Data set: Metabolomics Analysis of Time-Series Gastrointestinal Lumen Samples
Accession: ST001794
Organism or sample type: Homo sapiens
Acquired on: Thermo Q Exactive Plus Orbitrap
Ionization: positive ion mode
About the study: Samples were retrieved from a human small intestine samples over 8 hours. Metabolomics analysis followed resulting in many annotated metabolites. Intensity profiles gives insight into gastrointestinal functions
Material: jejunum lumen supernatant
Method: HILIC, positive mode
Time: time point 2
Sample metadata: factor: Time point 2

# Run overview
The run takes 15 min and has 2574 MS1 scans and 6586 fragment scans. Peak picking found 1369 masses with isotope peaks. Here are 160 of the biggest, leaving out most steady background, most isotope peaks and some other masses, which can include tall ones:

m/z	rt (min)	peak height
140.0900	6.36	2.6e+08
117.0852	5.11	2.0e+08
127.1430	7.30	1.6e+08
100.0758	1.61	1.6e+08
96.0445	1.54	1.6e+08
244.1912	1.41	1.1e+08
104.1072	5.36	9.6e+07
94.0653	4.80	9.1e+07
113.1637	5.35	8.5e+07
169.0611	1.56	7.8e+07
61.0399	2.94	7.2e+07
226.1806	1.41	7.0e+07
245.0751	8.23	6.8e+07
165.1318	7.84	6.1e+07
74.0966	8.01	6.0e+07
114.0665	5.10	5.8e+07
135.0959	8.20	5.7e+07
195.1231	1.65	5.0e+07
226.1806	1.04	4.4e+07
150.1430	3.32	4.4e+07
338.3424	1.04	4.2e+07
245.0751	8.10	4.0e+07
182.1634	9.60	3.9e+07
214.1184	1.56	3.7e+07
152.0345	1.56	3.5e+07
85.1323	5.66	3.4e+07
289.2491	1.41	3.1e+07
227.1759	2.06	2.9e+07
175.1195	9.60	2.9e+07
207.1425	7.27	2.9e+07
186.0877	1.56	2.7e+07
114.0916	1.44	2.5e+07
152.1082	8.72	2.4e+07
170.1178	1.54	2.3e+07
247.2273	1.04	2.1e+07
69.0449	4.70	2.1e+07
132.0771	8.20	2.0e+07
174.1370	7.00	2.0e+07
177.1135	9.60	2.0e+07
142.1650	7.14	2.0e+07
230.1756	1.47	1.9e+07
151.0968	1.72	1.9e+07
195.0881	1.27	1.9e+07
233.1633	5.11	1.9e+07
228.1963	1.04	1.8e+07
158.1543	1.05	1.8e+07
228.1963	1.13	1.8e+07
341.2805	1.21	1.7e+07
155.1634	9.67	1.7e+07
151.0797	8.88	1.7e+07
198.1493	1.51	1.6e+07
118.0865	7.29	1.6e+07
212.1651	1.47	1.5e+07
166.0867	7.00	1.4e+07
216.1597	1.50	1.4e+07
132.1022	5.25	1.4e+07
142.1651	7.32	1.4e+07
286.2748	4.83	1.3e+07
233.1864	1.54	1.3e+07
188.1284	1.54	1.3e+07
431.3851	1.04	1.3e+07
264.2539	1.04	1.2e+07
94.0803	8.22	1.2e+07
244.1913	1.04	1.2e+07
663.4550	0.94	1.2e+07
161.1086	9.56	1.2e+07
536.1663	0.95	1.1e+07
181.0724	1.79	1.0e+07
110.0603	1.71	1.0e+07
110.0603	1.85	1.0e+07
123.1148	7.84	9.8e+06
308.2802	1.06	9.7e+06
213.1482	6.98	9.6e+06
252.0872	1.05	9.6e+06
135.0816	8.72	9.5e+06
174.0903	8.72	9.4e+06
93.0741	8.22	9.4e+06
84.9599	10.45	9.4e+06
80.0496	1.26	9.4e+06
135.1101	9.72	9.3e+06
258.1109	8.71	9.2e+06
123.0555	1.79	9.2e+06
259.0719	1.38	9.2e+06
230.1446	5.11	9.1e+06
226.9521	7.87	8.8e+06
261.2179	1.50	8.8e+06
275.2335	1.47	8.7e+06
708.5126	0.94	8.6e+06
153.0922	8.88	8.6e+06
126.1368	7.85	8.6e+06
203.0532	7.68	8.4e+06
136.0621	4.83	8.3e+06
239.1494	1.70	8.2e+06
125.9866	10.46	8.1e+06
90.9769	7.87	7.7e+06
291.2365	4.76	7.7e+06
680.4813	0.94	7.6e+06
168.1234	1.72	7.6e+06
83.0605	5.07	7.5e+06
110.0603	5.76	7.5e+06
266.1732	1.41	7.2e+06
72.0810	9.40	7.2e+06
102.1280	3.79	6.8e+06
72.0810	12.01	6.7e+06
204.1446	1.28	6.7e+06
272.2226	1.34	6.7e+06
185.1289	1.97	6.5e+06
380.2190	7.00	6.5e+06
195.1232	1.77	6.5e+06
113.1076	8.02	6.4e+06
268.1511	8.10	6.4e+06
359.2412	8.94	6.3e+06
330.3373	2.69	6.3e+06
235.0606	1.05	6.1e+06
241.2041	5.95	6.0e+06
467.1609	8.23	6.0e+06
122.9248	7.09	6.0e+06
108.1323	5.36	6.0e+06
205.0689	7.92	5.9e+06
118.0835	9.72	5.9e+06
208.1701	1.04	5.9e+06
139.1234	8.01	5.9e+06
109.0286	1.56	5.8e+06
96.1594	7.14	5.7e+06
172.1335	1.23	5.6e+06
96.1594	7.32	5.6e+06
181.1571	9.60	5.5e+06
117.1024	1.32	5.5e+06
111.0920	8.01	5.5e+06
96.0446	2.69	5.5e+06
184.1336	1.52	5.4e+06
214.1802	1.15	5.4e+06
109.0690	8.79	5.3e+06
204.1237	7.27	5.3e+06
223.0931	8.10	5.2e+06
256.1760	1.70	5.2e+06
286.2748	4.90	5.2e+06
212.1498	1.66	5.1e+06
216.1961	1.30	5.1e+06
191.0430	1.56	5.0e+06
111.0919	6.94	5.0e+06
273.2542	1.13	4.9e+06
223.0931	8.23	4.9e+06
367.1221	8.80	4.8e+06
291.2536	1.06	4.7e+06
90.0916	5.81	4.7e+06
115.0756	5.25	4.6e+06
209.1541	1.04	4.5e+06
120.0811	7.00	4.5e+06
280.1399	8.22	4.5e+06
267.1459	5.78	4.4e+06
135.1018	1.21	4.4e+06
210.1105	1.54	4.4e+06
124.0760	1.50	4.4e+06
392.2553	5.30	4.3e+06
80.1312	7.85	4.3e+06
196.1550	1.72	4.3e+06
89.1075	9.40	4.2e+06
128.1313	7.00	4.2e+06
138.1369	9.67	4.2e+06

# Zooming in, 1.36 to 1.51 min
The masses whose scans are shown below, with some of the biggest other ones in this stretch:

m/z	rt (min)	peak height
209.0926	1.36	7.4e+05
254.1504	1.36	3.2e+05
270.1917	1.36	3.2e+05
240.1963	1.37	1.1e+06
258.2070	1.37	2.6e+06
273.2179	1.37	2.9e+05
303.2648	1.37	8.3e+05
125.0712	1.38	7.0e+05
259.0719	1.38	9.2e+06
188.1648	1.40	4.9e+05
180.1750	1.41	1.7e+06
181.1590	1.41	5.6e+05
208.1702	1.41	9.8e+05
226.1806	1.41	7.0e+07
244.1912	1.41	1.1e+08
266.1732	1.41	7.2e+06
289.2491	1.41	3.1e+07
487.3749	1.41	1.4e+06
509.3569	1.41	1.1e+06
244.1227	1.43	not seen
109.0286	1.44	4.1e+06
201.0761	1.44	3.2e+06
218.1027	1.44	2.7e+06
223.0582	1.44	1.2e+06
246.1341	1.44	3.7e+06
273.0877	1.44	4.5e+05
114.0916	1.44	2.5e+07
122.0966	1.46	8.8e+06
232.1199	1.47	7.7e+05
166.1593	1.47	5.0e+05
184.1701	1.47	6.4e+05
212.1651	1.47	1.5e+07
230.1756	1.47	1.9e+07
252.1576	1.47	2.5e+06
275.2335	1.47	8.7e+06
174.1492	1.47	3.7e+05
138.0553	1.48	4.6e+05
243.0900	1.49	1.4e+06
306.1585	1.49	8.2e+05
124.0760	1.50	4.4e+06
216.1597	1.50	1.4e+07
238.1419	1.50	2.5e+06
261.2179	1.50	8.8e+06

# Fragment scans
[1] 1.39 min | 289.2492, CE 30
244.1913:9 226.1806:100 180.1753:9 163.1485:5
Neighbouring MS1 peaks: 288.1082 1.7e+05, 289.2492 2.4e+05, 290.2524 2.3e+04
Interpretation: Ion formula probably C15H33N2O3+.
Assigned peaks: 163.1485 C12H19+; 180.1753 C12H22N+; 226.1806 C13H24NO2+; 244.1913 C13H26NO3+ loss of C2H7N

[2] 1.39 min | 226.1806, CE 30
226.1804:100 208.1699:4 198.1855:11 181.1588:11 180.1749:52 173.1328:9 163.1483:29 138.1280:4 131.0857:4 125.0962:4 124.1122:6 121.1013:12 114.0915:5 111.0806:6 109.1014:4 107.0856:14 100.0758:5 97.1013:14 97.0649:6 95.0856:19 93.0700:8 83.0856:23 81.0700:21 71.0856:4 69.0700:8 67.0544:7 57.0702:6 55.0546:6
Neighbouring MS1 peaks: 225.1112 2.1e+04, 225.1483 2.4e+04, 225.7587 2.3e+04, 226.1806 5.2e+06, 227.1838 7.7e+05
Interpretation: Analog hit: FA 13:1;O2 | [M+H-H2O]+ | delta -0.9840 | +HN -O. 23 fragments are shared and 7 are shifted. Ion formula C13H24NO2+. Suggests O replaced by NH (such as acid to amide). The scaffold is a hypothesis.
Assigned peaks: 55.0546 C4H7+; 57.0702 C4H9+; 67.0544 C5H7+; 69.0700 C5H9+; 71.0856 C5H11+; 81.0700 C6H9+; 83.0856 C6H11+; 93.0700 C7H9+; 95.0856 C7H11+; 97.0649 C6H9O+; 97.1013 C7H13+; 100.0758 C5H10NO+; 107.0856 C8H11+; 109.1014 C8H13+; 111.0806 C7H11O+; 114.0915 C6H12NO+; 121.1013 C9H13+; 124.1122 C8H14N+; 125.0962 C8H13O+; 138.1280 C9H16N+ loss of C4H8O2; 163.1483 C12H19+ loss of CH5NO2; 180.1749 C12H22N+ loss of CH2O2; 181.1588 C12H21O+ loss of CH3NO; 226.1804 precursor

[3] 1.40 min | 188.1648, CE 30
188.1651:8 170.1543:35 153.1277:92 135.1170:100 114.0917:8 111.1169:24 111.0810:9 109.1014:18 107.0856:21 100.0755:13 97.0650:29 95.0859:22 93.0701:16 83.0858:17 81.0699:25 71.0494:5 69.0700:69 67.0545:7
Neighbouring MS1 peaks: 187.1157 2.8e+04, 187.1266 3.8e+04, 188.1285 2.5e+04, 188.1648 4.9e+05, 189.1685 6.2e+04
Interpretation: C10H22NO2+; most likely C10H21NO2 as [M+H]+. No structure assigned.
Assigned peaks: 67.0545 C5H7+; 69.0700 C5H9+; 71.0494 C4H7O+; 81.0699 C6H9+; 83.0858 C6H11+; 93.0701 C7H9+; 95.0859 C7H11+; 97.0650 C6H9O+; 100.0755 C5H10NO+ loss of C5H12O; 107.0856 C8H11+; 109.1014 C8H13+; 111.0810 C7H11O+; 111.1169 C8H15+ loss of C2H7NO2; 114.0917 C6H12NO+ loss of C4H10O; 135.1170 C10H15+ loss of 2 H2O + NH3; 153.1277 C10H17O+ loss of H2O + NH3; 170.1543 C10H20NO+ loss of H2O; 188.1651 precursor

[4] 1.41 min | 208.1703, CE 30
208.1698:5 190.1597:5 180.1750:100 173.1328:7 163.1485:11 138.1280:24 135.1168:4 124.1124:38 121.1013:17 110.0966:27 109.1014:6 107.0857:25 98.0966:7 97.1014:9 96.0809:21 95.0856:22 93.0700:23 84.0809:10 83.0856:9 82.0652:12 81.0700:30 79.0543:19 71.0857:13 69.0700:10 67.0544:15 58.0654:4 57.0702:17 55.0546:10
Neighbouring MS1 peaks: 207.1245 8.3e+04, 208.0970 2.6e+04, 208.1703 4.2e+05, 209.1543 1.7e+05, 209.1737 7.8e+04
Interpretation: Ion formula C13H22NO+; adduct and structure open.
Assigned peaks: 55.0546 C4H7+; 57.0702 C4H9+; 58.0654 C3H8N+; 67.0544 C5H7+; 69.0700 C5H9+; 71.0857 C5H11+; 79.0543 C6H7+; 81.0700 C6H9+; 82.0652 C5H8N+; 83.0856 C6H11+; 84.0809 C5H10N+; 93.0700 C7H9+; 95.0856 C7H11+; 96.0809 C6H10N+; 97.1014 C7H13+; 98.0966 C6H12N+; 107.0857 C8H11+; 109.1014 C8H13+ loss of C5H9NO; 110.0966 C7H12N+ loss of C6H10O; 121.1013 C9H13+ loss of C4H9NO; 124.1124 C8H14N+ loss of C5H8O; 135.1168 C10H15+ loss of C3H7NO; 138.1280 C9H16N+ loss of C4H6O; 163.1485 C12H19+ loss of CH3NO; 173.1328 C13H17+ loss of H2O + NH3; 180.1750 C12H22N+ loss of CO; 190.1597 C13H20N+ loss of H2O; 208.1698 precursor

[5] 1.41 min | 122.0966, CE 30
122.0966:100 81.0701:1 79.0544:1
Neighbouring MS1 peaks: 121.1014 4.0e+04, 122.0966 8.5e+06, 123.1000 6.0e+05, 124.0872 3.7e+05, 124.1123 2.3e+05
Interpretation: Ion formula C8H12N+; adduct and structure open. A better scan would help confirm this.
Assigned peaks: 79.0544 C6H7+ loss of C2H5N; 81.0701 C6H9+ loss of C2H3N; 122.0966 precursor

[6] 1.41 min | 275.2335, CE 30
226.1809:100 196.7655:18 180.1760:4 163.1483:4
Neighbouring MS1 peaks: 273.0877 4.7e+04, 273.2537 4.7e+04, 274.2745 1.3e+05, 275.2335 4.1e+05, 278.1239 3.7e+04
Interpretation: Ion formula probably C14H31N2O3+.
Assigned peaks: 163.1483 C12H19+; 180.1760 C12H22N+; 226.1809 C13H24NO2+

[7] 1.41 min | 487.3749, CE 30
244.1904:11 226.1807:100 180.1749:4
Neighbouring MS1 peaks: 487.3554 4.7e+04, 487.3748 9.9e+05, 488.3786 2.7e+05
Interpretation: Ion formula C26H51N2O6+; adduct and structure open.
Assigned peaks: 180.1749 C12H22N+; 226.1807 C13H24NO2+; 244.1904 C13H26NO3+

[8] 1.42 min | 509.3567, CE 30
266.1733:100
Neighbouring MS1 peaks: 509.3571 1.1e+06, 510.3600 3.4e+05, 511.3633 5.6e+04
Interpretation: Ion formula C26H50N2NaO6+; adduct and structure open. Another ion of the same compound would help confirm this.
Assigned peaks: 266.1733 C13H25NNaO3+

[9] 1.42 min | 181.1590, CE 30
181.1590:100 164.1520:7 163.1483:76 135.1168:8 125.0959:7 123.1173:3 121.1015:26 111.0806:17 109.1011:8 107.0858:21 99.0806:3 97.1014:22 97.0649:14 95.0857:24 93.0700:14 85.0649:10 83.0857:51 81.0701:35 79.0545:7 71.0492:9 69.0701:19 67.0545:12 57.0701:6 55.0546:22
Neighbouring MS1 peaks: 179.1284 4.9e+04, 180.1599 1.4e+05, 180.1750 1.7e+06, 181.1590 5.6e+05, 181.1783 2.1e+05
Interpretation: Appears at about the same time as scan 2, which has this ion among its fragments, so it may be a piece formed before the scan. From this scan alone: Ion formula C12H21O+; adduct and structure open.
Assigned peaks: 55.0546 C4H7+; 57.0701 C4H9+; 67.0545 C5H7+; 69.0701 C5H9+; 71.0492 C4H7O+; 79.0545 C6H7+; 81.0701 C6H9+; 83.0857 C6H11+ loss of C6H10O; 85.0649 C5H9O+ loss of C7H12; 93.0700 C7H9+ loss of C5H12O; 95.0857 C7H11+ loss of C5H10O; 97.0649 C6H9O+ loss of C6H12; 97.1014 C7H13+ loss of C5H8O; 99.0806 C6H11O+ loss of C6H10; 107.0858 C8H11+ loss of C4H10O; 109.1011 C8H13+ loss of C4H8O; 111.0806 C7H11O+ loss of C5H10; 121.1015 C9H13+ loss of C3H8O; 123.1173 C9H15+ loss of C3H6O; 125.0959 C8H13O+ loss of C4H8; 135.1168 C10H15+ loss of C2H6O; 163.1483 C12H19+ loss of H2O; 181.1590 precursor

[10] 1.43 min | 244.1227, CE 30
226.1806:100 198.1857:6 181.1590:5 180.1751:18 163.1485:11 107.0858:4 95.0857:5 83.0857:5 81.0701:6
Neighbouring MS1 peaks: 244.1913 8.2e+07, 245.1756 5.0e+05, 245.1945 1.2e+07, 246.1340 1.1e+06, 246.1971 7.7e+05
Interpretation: Low-mass fragments fit 83.0857 C6H11+, 81.0701 C6H9+. Formula: undetermined. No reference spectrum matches.

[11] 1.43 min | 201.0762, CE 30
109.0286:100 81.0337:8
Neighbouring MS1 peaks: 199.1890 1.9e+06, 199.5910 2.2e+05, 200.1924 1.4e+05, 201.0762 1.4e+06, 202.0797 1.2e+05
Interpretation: Ion formula C9H13O5+; adduct and structure open.
Possible structures for C9H12O5 [M+H]+ (probability): dimethyl (1R,2R)-4-oxocyclopentane-1,2-dicarboxylate, COC(=O)C1CC(=O)CC1C(=O)OC: 0.07; [(2S,6R)-2-methoxy-5-oxo-2H-pyran-6-yl]methyl acetate, COC1C=CC(=O)C(COC(C)=O)O1: 0.05; something else: 0.88
Assigned peaks: 81.0337 C5H5O+; 109.0286 C6H5O2+ loss of C3H8O3

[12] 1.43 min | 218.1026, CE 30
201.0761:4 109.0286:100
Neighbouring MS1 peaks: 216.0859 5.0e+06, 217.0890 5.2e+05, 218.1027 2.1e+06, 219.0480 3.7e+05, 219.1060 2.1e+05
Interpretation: Comes out with scan 11, and together they fit one molecule, C9H12O5, as [M+H]+ there and [M+NH4]+ here. That would make the ion C9H16NO5+.
Assigned peaks: 109.0286 C6H5O2+; 201.0761 C9H13O5+ loss of NH3

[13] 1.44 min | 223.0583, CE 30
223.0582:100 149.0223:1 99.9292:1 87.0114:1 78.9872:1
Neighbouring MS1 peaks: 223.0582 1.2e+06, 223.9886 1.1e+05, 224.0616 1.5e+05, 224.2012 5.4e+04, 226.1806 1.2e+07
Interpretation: Comes out with scan 11, and the two masses fit one molecule, C9H12O5, as [M+H]+ there and [M+Na]+ here. The ion is then C9H12NaO5+.

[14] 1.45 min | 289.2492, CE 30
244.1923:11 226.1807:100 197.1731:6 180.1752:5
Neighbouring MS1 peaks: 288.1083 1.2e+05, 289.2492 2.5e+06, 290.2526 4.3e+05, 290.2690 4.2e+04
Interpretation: Ion formula probably C15H33N2O3+.
Assigned peaks: 180.1752 C12H22N+; 226.1807 C13H24NO2+; 244.1923 C13H26NO3+ loss of C2H7N

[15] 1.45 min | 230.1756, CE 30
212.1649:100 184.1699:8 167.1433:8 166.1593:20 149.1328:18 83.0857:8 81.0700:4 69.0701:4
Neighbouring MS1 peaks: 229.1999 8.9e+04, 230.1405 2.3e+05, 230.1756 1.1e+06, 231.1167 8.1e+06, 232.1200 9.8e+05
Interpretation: C12H24NO3+; most likely C12H23NO3 as [M+H]+. No structure assigned.
Possible structures for C12H23NO3 [M+H]+ (probability): 12-amino-12-oxododecanoic acid, NC(=O)CCCCCCCCCCC(=O)O (in silico): 0.21; something else: 0.79
Assigned peaks: 69.0701 C5H9+; 81.0700 C6H9+; 83.0857 C6H11+; 149.1328 C11H17+; 166.1593 C11H20N+ loss of CH2O2 + H2O; 167.1433 C11H19O+ loss of CH5NO2; 184.1699 C11H22NO+ loss of CH2O2; 212.1649 C12H22NO2+ loss of H2O

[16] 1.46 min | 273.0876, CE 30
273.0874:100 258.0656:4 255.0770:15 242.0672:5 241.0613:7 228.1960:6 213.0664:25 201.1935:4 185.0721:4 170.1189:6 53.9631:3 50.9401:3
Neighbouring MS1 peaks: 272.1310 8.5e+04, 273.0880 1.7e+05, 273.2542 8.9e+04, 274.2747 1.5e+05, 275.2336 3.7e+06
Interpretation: Ion formula probably C14H13N2O4+.
Possible structures for C14H12N2O4 [M+H]+ (probability): COC(=O)c1ccnc(-c2cc(C(=O)OC)ccn2)c1: 0.20; something else: 0.80
Assigned peaks: 185.0721 C11H9N2O+ loss of C3H4O3; 213.0664 C12H9N2O2+ loss of C2H4O2; 241.0613 C13H9N2O3+ loss of CH4O; 255.0770 C14H11N2O3+ loss of H2O; 273.0874 precursor

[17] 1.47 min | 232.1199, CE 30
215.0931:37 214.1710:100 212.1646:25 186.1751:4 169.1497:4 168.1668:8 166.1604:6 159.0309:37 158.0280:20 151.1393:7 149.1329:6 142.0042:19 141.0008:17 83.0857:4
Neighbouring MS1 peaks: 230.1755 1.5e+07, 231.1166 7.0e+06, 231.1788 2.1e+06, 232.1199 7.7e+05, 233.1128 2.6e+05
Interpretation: Mass differences fit NH3 to 215.0931. Formula: undetermined. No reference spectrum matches.

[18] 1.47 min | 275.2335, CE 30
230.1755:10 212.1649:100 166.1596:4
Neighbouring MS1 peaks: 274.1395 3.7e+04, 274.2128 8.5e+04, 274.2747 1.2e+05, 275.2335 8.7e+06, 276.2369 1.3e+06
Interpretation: C14H31N2O3+; most likely C14H27NO3 as [M+NH4]+. No structure assigned.
Possible structures for C14H27NO3 [M+NH4]+ (probability): 12-(dimethylamino)-12-oxododecanoic acid, CN(C)C(=O)CCCCCCCCCCC(=O)O: 0.25; 12-(ethylamino)-12-oxododecanoic acid, CCNC(=O)CCCCCCCCCCC(=O)O: 0.21; N-Lauroylglycine, CCCCCCCCCCCC(=O)NCC(=O)O: 0.03; something else: 0.51
Assigned peaks: 166.1596 C11H20N+; 212.1649 C12H22NO2+; 230.1755 C12H24NO3+ loss of C2H7N

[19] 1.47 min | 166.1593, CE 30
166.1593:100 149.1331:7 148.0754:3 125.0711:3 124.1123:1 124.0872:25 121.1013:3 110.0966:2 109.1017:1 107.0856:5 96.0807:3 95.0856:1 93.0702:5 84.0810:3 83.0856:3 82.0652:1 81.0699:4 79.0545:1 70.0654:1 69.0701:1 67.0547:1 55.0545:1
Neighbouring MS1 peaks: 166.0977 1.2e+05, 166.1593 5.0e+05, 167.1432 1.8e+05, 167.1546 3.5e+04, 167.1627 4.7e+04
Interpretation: Comes out with scan 15, whose fragments include this mass, so it may be a piece broken off in the ion source. Without that clue: Ion formula C11H20N+; adduct and structure open. May be an in-source fragment.
Assigned peaks: 55.0545 C4H7+; 67.0547 C5H7+ loss of C6H13N; 69.0701 C5H9+ loss of C6H11N; 70.0654 C4H8N+ loss of C7H12; 79.0545 C6H7+ loss of C5H13N; 81.0699 C6H9+ loss of C5H11N; 82.0652 C5H8N+ loss of C6H12; 83.0856 C6H11+ loss of C5H9N; 84.0810 C5H10N+ loss of C6H10; 93.0702 C7H9+ loss of C4H11N; 95.0856 C7H11+ loss of C4H9N; 96.0807 C6H10N+ loss of C5H10; 107.0856 C8H11+ loss of C3H9N; 109.1017 C8H13+ loss of C3H7N; 110.0966 C7H12N+ loss of C4H8; 121.1013 C9H13+ loss of C2H7N; 124.1123 C8H14N+ loss of C3H6; 149.1331 C11H17+ loss of NH3; 166.1593 precursor

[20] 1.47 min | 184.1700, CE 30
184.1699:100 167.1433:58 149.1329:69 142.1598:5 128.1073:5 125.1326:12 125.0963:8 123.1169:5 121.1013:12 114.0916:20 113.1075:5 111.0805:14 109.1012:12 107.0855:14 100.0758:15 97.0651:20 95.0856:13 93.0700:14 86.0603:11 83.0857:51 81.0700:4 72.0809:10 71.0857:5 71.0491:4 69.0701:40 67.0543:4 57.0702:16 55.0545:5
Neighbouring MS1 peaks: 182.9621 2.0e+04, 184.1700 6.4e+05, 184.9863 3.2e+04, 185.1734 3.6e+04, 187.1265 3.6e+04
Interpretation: Ion formula C11H22NO+; adduct and structure open.
Assigned peaks: 55.0545 C4H7+; 57.0702 C4H9+; 67.0543 C5H7+; 69.0701 C5H9+; 71.0491 C4H7O+; 71.0857 C5H11+; 72.0809 C4H10N+; 81.0700 C6H9+; 83.0857 C6H11+; 86.0603 C4H8NO+ loss of C7H14; 93.0700 C7H9+; 95.0856 C7H11+ loss of C4H11NO; 97.0651 C6H9O+ loss of C5H13N; 100.0758 C5H10NO+ loss of C6H12; 107.0855 C8H11+; 109.1012 C8H13+ loss of C3H9NO; 111.0805 C7H11O+ loss of C4H11N; 114.0916 C6H12NO+ loss of C5H10; 121.1013 C9H13+; 123.1169 C9H15+ loss of C2H7NO; 125.0963 C8H13O+ loss of C3H9N; 125.1326 C9H17+ loss of C2H5NO; 128.1073 C7H14NO+ loss of C4H8; 142.1598 C9H20N+ loss of C2H2O; 149.1329 C11H17+ loss of H2O + NH3; 167.1433 C11H19O+ loss of NH3; 184.1699 precursor

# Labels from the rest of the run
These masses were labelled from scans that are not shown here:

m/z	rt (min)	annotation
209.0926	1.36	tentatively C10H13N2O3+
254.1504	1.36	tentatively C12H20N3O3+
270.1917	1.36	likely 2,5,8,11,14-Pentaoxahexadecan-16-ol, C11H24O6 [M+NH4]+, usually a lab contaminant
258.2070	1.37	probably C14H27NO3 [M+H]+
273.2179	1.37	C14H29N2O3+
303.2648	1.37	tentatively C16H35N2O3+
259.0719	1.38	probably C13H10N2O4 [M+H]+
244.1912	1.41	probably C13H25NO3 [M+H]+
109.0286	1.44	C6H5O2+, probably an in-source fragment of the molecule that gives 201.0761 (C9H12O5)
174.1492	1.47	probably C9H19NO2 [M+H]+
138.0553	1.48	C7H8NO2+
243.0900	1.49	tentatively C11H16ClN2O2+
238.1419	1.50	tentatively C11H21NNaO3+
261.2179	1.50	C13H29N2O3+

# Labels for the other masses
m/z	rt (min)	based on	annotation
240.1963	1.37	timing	probably [M+H-H2O]+ of the molecule that gives 258.2070 (C14H27NO3)
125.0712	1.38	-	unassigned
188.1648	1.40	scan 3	probably C10H21NO2 [M+H]+
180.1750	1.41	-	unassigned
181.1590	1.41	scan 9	C12H21O+
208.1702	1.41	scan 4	C13H22NO+
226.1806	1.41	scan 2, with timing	probably [M+H-H2O]+ of the molecule that gives 244.1912 (C13H25NO3)
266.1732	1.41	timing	probably [M+Na]+ of the molecule that gives 244.1912 (C13H25NO3)
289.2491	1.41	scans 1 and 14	tentatively C15H33N2O3+
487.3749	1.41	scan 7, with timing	probably [2M+H]+ of the molecule that gives 244.1912 (C13H25NO3)
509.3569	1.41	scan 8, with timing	probably [2M+Na]+ of the molecule that gives 244.1912 (C13H25NO3)
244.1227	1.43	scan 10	unassigned
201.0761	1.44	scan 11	C9H13O5+, which with 223.0582, 218.1027 and 109.0286 fits [M+H]+ of C9H12O5
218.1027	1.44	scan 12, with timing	probably [M+NH4]+ of the molecule that gives 201.0761 (C9H12O5)
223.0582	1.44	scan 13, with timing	probably [M+Na]+ of the molecule that gives 201.0761 (C9H12O5)
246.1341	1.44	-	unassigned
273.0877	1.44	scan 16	tentatively C14H13N2O4+
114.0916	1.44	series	probably a PEG-type polymer or detergent, in a series with steps of C2H4O
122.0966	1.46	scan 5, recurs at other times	probably C8H12N+ (perhaps background, or a peak's tail)
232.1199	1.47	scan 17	unassigned
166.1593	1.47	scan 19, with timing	C11H20N+, probably an in-source fragment of the molecule that gives 230.1756 (C12H23NO3)
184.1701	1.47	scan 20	C11H22NO+
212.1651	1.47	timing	probably [M+H-H2O]+ of the molecule that gives 230.1756 (C12H23NO3)
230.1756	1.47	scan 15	probably C12H23NO3 [M+H]+
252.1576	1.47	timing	probably [M+Na]+ of the molecule that gives 230.1756 (C12H23NO3)
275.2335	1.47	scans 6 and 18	probably C14H27NO3 [M+NH4]+
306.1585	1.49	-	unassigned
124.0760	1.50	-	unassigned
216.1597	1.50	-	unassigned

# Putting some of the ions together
- At 1.37 min, 2 masses probably come from one molecule, C14H27NO3: 258.2070 [M+H]+ and 240.1963 [M+H-H2O]+.
- At 1.41 min, 5 masses probably come from one molecule, C13H25NO3: 244.1912 [M+H]+, 266.1732 [M+Na]+, 226.1806 [M+H-H2O]+, 487.3749 [2M+H]+ and 509.3569 [2M+Na]+.
- At 1.44 min, 4 masses probably come from one molecule, C9H12O5: 201.0761 [M+H]+, 223.0582 [M+Na]+, 218.1027 [M+NH4]+ and 109.0286 fragment.
- At 1.47 min, 4 masses probably come from one molecule, C12H23NO3: 230.1756 [M+H]+, 252.1576 [M+Na]+, 212.1651 [M+H-H2O]+ and 166.1593 fragment.